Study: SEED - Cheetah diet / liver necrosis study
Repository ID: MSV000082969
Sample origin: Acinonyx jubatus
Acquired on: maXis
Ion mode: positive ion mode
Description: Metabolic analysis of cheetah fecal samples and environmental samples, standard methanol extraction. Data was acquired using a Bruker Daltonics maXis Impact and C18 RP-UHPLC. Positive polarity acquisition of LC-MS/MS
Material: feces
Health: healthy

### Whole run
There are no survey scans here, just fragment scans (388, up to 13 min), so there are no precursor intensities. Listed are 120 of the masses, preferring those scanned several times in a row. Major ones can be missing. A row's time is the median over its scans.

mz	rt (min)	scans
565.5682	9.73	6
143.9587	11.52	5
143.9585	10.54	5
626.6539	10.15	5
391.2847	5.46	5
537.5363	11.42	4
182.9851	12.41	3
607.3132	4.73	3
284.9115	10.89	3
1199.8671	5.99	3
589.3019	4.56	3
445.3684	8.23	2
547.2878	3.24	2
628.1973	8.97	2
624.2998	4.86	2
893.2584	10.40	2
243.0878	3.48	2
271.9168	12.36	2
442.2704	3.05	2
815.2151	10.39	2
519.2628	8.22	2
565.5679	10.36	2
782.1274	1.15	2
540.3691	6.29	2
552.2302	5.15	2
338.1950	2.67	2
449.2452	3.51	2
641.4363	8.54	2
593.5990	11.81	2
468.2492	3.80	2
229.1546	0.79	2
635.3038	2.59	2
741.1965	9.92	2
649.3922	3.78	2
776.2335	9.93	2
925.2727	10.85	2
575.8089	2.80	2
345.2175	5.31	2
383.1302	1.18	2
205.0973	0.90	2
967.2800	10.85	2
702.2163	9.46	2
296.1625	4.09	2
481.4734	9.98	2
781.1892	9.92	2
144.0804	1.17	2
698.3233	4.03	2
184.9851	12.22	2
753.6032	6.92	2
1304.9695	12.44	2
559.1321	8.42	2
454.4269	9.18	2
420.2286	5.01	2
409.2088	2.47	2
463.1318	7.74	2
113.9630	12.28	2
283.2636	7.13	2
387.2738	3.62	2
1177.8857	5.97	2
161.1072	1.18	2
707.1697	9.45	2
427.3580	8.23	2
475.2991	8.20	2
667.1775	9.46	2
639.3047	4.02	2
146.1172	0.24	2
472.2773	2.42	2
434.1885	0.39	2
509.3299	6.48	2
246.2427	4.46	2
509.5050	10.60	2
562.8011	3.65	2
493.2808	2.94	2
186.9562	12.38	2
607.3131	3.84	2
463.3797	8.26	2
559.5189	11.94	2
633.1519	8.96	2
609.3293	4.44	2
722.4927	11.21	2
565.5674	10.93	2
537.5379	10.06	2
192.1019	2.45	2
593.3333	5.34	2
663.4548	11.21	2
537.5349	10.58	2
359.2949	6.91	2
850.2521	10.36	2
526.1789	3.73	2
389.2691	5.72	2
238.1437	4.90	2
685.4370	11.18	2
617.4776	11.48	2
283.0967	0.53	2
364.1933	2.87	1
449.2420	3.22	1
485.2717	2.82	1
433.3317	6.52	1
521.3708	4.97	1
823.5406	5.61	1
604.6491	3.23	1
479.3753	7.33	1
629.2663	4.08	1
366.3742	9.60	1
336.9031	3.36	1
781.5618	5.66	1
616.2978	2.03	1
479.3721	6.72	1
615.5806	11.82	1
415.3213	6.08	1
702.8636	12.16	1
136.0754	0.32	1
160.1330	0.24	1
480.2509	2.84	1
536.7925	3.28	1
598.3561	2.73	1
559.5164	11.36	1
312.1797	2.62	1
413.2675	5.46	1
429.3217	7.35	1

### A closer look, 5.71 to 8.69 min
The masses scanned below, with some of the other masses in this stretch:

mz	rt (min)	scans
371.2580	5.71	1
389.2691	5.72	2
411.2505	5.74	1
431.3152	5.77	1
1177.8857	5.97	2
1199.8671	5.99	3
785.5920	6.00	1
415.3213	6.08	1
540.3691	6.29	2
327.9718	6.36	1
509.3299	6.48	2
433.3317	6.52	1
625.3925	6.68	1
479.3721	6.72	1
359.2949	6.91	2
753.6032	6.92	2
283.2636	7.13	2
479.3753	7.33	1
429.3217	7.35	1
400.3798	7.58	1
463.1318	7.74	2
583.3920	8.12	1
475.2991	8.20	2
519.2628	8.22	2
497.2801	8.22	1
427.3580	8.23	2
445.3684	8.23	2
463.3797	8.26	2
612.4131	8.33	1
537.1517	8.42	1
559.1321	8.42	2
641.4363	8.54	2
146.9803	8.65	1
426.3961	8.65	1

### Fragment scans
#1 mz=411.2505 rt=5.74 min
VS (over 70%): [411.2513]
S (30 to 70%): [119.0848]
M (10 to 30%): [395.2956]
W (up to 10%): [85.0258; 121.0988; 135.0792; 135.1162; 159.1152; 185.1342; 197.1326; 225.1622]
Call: Best ion formula, uncertain: C24H36NaO4+.
Peak formulas, by exact mass: m/z 411.2513 precursor | m/z 225.1622 C17H21+ | m/z 197.1326 C15H17+ | m/z 135.1162 C10H15+ | m/z 135.0792 C9H11O+ | m/z 119.0848 C9H11+ | m/z 85.0258 C2H6NaO2+
Possible structures for C24H36O4 [M+Na]+ (probability): Cyahookerin B, CC(C)C1=C2C3CC4OC(O)(C=C4C4OC(C)C(C)O4)C3(C)CCC2(C)CC1, p=11% | C=CCC=CCC=CCCCCCCCc1c(O)c(OC)cc(OCC)c1O, p=7% | not listed, p=82%

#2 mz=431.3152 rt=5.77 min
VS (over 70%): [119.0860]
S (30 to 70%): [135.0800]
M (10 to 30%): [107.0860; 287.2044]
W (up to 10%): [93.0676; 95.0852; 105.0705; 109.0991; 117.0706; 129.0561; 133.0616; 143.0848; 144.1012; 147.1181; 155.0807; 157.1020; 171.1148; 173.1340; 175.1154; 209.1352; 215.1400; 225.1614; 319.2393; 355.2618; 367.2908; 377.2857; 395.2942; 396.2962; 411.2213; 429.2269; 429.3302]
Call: Ion formula C27H43O4+; adduct and structure open. Likely class: Steroids and steroid derivatives. This scan alone may not settle the call.
Peak formulas, by exact mass: m/z 395.2942 C27H39O2+ | m/z 355.2618 C24H35O2+ | m/z 143.0848 C11H11+ | m/z 135.0800 C9H11O+ | m/z 119.0860 C9H11+ | m/z 107.0860 C8H11+ | m/z 105.0705 C8H9+ | m/z 95.0852 C7H11+
Possible structures (probability): CC(CCCC(C)C1CCC2C3C(O)CC4CC(O)C(O)CC4(C)C3CC(O)C12C)C(=O)O as [M+H-2H2O]+, p=12% | CC1=C(CCC(C)CO)OC2CC3C4CCC5CC(O)CCC5(C)C4CC(=O)C3(C)C12 as [M+H]+, p=5% | not listed, p=83%

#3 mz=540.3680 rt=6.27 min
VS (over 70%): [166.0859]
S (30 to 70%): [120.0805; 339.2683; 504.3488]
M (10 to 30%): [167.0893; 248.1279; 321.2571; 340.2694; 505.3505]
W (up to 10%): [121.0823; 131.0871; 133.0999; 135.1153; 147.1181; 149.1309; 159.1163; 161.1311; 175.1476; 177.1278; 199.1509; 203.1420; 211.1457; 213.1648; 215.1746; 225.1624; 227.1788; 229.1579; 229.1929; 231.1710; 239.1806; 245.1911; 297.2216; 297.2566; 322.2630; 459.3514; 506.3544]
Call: Likely Phe-DCA, CC(CCC(=O)NC(Cc1ccccc1)C(=O)O)C1CCC2C3CCC4CC(O)CCC4(C)C3CC(O)C12C (C33H49NO5, [M+H]+). Likely class: Steroids and steroid derivatives.
Peak formulas, by exact mass: m/z 339.2683 C24H35O+ | m/z 321.2571 C24H33+ | m/z 297.2216 C21H29O+ | m/z 248.1279 C14H18NO3+ | m/z 229.1579 C16H21O+ | m/z 225.1624 C17H21+ | m/z 203.1420 C14H19O+ | m/z 177.1278 C12H17O+ | m/z 175.1476 C13H19+ | m/z 166.0859 C9H12NO2+ | m/z 159.1163 C12H15+ | m/z 133.0999 C10H13+ | m/z 120.0805 C8H10N+ phenylalanine immonium
Possible structures for C33H49NO5 [M+H]+ (probability): Phe-DCA, CC(CCC(=O)NC(Cc1ccccc1)C(=O)O)C1CCC2C3CCC4CC(O)CCC4(C)C3CC(O)C12C, p=72% | Phenylalanine conjugated chenodeoxycholic acid, CC(CCC(=O)NC(Cc1ccccc1)C(=O)O)C1CCC2C3C(O)CC4CC(O)CCC4(C)C3CCC12C, p=4% | not listed, p=24%

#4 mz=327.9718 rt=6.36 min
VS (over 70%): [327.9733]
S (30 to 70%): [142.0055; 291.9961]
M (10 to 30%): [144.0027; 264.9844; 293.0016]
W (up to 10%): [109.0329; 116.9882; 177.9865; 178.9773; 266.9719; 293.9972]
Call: C9H6Cl2F6NO+; most likely C9H5Cl2F6NO as [M+H]+. No structure assigned.
Peak formulas, by exact mass: m/z 327.9733 precursor | m/z 293.0016 C9H6ClF6NO+• | m/z 291.9961 C9H5ClF6NO+ | m/z 264.9844 C8H4ClF6O+ | m/z 177.9865 C6H3ClF2NO+ | m/z 144.0027 C3H5ClF2NO+ | m/z 142.0055 C6H5ClNO+
Possible structures for C9H5Cl2F6NO [M+H]+ (probability): 2,5-dichloro-4-(1,1,2,3,3,3-hexafluoropropoxy)aniline, Nc1cc(Cl)c(OC(F)(F)C(F)C(F)(F)F)cc1Cl, p=48% | Nc1c(Cl)cc(OC(F)(F)C(F)C(F)(F)F)cc1Cl (in silico), p=3% | not listed, p=49%

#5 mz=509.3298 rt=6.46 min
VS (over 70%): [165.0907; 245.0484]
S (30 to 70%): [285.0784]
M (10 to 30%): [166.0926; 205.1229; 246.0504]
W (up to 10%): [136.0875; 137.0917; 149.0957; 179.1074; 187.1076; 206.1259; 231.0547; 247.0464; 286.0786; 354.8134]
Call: C29H49O5S+; most likely C29H48O5S as [M+H]+. No structure assigned.
Peak formulas, by exact mass: m/z 285.0784 C13H17O5S+ | m/z 245.0484 C10H13O5S+ | m/z 165.0907 C10H13O2+
Possible structures for C29H48O5S [M+H]+ (probability): Cc1c(C)c2c(c(C)c1OS(=O)(=O)O)CCC(C)(C=CCC(C)CCCC(C)CCCC(C)C)O2 (in silico), p=10% | not listed, p=90%

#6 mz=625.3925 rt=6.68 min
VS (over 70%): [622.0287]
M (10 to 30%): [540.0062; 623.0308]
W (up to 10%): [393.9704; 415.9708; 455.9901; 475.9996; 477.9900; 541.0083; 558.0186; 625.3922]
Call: Best ion formula, uncertain: C34H57O10+. The call may need more than this one scan. Much of the strong signal is not assigned to this ion.

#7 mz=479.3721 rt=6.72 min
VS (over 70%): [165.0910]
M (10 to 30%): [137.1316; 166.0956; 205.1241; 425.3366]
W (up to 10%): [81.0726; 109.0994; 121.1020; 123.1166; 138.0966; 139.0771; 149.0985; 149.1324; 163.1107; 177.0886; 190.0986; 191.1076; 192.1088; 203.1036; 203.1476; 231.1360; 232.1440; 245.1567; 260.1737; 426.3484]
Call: [M+H]+ of C29H50O5; a weak lead is Cc1c(C)c2c(c(C)c1O)CCC(C)(CCCC(C)CCCC(C)(O)CCC(O)C(C)(C)O)O2 or something close to it. Likely class: Prenol lipids. This scan alone may not settle the call.
Peak formulas, by exact mass: m/z 165.0910 C10H13O2+ | m/z 163.1107 C11H15O+ | m/z 149.1324 C11H17+ | m/z 137.1316 C10H17+ | m/z 123.1166 C9H15+
Possible structures for C29H50O5 [M+H]+ (probability): Cc1c(C)c2c(c(C)c1O)CCC(C)(CCCC(C)CCCC(C)(O)CCC(O)C(C)(C)O)O2, p=37% | Cc1c(C)c2c(c(C)c1O)CCC(C)(CCCC(CO)CCCC(CO)CCCC(C)CO)O2, p=7% | CCC(O)C(O)CCC(C)(O)CCCC(C)CCCC1(C)CCc2c(C)c(O)c(C)c(C)c2O1, p=5% | not listed, p=51%

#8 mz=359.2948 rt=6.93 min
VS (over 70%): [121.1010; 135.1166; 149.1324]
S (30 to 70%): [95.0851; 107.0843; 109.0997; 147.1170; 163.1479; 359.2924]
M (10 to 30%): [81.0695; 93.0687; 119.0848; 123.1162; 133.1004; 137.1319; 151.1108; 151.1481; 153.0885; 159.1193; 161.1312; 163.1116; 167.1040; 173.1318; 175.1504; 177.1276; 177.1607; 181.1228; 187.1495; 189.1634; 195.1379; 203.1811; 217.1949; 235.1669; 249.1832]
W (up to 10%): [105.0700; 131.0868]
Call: Tentatively Lithocholic acid, CC(CCC(=O)O)C1CCC2C3CCC4CC(O)CCC4(C)C3CCC12C (C24H40O3, [M+H-H2O]+). Likely class: Steroids and steroid derivatives.
Peak formulas, by exact mass: m/z 359.2924 precursor | m/z 249.1832 C16H25O2+ | m/z 217.1949 C16H25+ | m/z 195.1379 C12H19O2+ | m/z 189.1634 C14H21+ | m/z 181.1228 C11H17O2+ | m/z 177.1276 C12H17O+ | m/z 173.1318 C13H17+ | m/z 163.1479 C12H19+ | m/z 163.1116 C11H15O+ | m/z 161.1312 C12H17+ | m/z 151.1481 C11H19+ | m/z 151.1108 C10H15O+ | m/z 149.1324 C11H17+ | m/z 147.1170 C11H15+ | m/z 137.1319 C10H17+ | m/z 135.1166 C10H15+ | m/z 133.1004 C10H13+ | m/z 123.1162 C9H15+ | m/z 121.1010 C9H13+ | m/z 119.0848 C9H11+ | m/z 107.0843 C8H11+ | m/z 105.0700 C8H9+ | m/z 95.0851 C7H11+ | m/z 93.0687 C7H9+ | m/z 81.0695 C6H9+
Possible structures for C24H40O3 [M+H-H2O]+ (probability): Lithocholic acid, CC(CCC(=O)O)C1CCC2C3CCC4CC(O)CCC4(C)C3CCC12C, p=60% | CC(CCC(=O)O)C1CCC2C3CCC4CCCC(O)C4(C)C3CCC12C, p=4% | 7alpha-Hydroxy-5beta-cholan-24-oic Acid, CC(CCC(=O)O)C1CCC2C3C(O)CC4CCCCC4(C)C3CCC12C, p=3% | not listed, p=33%

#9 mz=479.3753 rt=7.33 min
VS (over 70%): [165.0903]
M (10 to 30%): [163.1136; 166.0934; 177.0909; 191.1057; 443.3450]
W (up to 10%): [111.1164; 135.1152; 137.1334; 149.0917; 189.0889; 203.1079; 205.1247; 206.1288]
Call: C29H51O5+; most likely C29H50O5 as [M+H]+. No structure assigned. Likely class: Prenol lipids. This scan alone may not settle the call.
Peak formulas, by exact mass: m/z 191.1057 C12H15O2+ | m/z 177.0909 C11H13O2+ | m/z 165.0903 C10H13O2+ | m/z 111.1164 C8H15+
Possible structures for C29H50O5 [M+H]+ (probability): Cc1c(C)c2c(c(C)c1O)CCC(C)(CCCC(C)CCCC(C)(O)CCC(O)C(C)(C)O)O2, p=24% | Cc1c(C)c2c(c(C)c1O)CCC(C)(CCCC(CO)CCCC(CO)CCCC(C)CO)O2, p=8% | CCC(O)C(O)CCC(C)(O)CCCC(C)CCCC1(C)CCc2c(C)c(O)c(C)c(C)c2O1, p=6% | not listed, p=62%

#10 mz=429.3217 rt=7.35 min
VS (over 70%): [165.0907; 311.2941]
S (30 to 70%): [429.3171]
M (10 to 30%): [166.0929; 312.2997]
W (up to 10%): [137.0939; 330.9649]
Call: Best ion formula, uncertain: C24H45O6+. This scan alone may not settle the call.
Peak formulas, by exact mass: m/z 429.3171 precursor | m/z 311.2941 C20H39O2+ | m/z 165.0907 C10H13O2+

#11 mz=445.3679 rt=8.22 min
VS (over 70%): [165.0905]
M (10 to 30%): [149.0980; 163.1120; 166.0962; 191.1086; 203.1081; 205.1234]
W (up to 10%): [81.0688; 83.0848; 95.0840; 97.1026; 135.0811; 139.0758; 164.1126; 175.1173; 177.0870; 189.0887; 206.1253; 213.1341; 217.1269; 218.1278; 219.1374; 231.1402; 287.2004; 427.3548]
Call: Ion formula C29H49O3+; adduct and structure open. Likely class: Prenol lipids. This scan alone may not settle the call.
Peak formulas, by exact mass: m/z 427.3548 C29H47O2+ | m/z 287.2004 C19H27O2+ | m/z 219.1374 C14H19O2+ | m/z 165.0905 C10H13O2+ | m/z 163.1120 C11H15O+ | m/z 135.0811 C9H11O+ | m/z 83.0848 C6H11+
Possible structures for C29H48O3 [M+H]+ (probability): Cc1c(C)c2c(c(C)c1O)CC(=O)C(C)(CCCC(C)CCCC(C)CCCC(C)C)O2, p=8% | Cc1c(C)c2c(c(C)c1O)CCC(C)(CCCC(C)CCCC(C)CCCC1(C)CO1)O2 (in silico), p=6% | Cc1c(C)c2c(c(C)c1O)CCC(C)(CCCC(C)CCCC(C)CCC1OC1(C)C)O2 (in silico), p=3% | not listed, p=83%

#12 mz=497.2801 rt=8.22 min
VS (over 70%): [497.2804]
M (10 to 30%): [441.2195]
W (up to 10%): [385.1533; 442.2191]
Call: Ion formula C28H43NaO4P+; adduct and structure open. This ion alone may not settle the call.

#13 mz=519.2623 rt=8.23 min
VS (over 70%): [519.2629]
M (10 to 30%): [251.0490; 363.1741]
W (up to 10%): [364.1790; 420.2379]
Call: Best ion formula, uncertain: C32H36N2NaO3+. This ion alone may not settle the call.
Peak formulas, by exact mass: m/z 519.2629 precursor | m/z 363.1741 C27H23O+

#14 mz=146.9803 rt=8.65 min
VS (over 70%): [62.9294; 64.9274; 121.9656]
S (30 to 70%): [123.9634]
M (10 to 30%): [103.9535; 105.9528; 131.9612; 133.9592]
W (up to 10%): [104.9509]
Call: Reads as inorganic or metal-containing ion.

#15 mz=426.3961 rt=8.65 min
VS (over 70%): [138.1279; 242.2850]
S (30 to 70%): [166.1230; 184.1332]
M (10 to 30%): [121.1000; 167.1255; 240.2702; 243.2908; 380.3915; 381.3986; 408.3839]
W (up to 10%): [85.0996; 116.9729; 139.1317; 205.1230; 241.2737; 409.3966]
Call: Precursor loses H2O to 408.3839. Low-mass fragments fit 166.1230 C10H16NO+, 138.1279 C9H16N+.

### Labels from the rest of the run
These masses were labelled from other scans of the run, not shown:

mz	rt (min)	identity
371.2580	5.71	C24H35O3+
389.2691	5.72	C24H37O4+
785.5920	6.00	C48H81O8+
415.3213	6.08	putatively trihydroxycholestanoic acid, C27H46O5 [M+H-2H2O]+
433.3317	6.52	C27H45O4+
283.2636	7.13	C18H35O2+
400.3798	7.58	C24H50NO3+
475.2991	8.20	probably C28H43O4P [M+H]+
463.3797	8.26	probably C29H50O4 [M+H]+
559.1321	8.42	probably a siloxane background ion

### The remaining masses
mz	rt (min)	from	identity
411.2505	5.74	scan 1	tentatively C24H36NaO4+
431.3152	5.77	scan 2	probably C27H43O4+
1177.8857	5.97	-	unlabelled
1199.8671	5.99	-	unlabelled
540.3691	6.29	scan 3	likely Phe-DCA, C33H49NO5 [M+H]+
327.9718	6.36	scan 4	probably C9H5Cl2F6NO [M+H]+
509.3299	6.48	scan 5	probably C29H48O5S [M+H]+
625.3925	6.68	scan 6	tentatively C34H57O10+ (the spectrum may be mixed)
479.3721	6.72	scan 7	tentatively Cc1c(C)c2c(c(C)c1O)CCC(C)(CCCC(C)CCCC(C)(O)CCC(O)C(C)(C)O)O2 or an isomer, C29H50O5 [M+H]+
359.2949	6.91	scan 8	tentatively Lithocholic acid, C24H40O3 [M+H-H2O]+
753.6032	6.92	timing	probably [2M+H]+ of the molecule that gives 359.2949 (tentatively Lithocholic acid)
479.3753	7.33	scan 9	probably C29H50O5 [M+H]+
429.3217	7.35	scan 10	tentatively C24H45O6+
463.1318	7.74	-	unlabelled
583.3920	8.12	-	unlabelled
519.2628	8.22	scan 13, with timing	tentatively C32H36N2NaO3+, though it may just be [M+2Na-H]+ of the molecule that gives 475.2991 (C28H43O4P)
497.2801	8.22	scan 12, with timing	probably [M+Na]+ of the molecule that gives 475.2991 (C28H43O4P)
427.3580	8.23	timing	probably [M+H-2H2O]+ of the molecule that gives 463.3797 (C29H50O4)
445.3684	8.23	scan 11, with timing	probably [M+H-H2O]+ of the molecule that gives 463.3797 (C29H50O4)
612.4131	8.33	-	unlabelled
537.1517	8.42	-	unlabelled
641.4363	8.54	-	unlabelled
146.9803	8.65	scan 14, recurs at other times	probably an inorganic or metal-containing ion (perhaps background, or a peak's tail)
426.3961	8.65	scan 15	unlabelled

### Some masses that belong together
- At 6.91 min, 2 masses probably come from one molecule, tentatively Lithocholic acid (C24H40O3): 359.2949 [M+H-H2O]+ and 753.6032 [2M+H]+.
- At 8.20 min, 2 masses probably come from one molecule, C28H43O4P: 475.2991 [M+H]+ and 497.2801 [M+Na]+.
- At 8.26 min, 3 masses probably come from one molecule, C29H50O4: 463.3797 [M+H]+, 445.3684 [M+H-H2O]+ and 427.3580 [M+H-2H2O]+.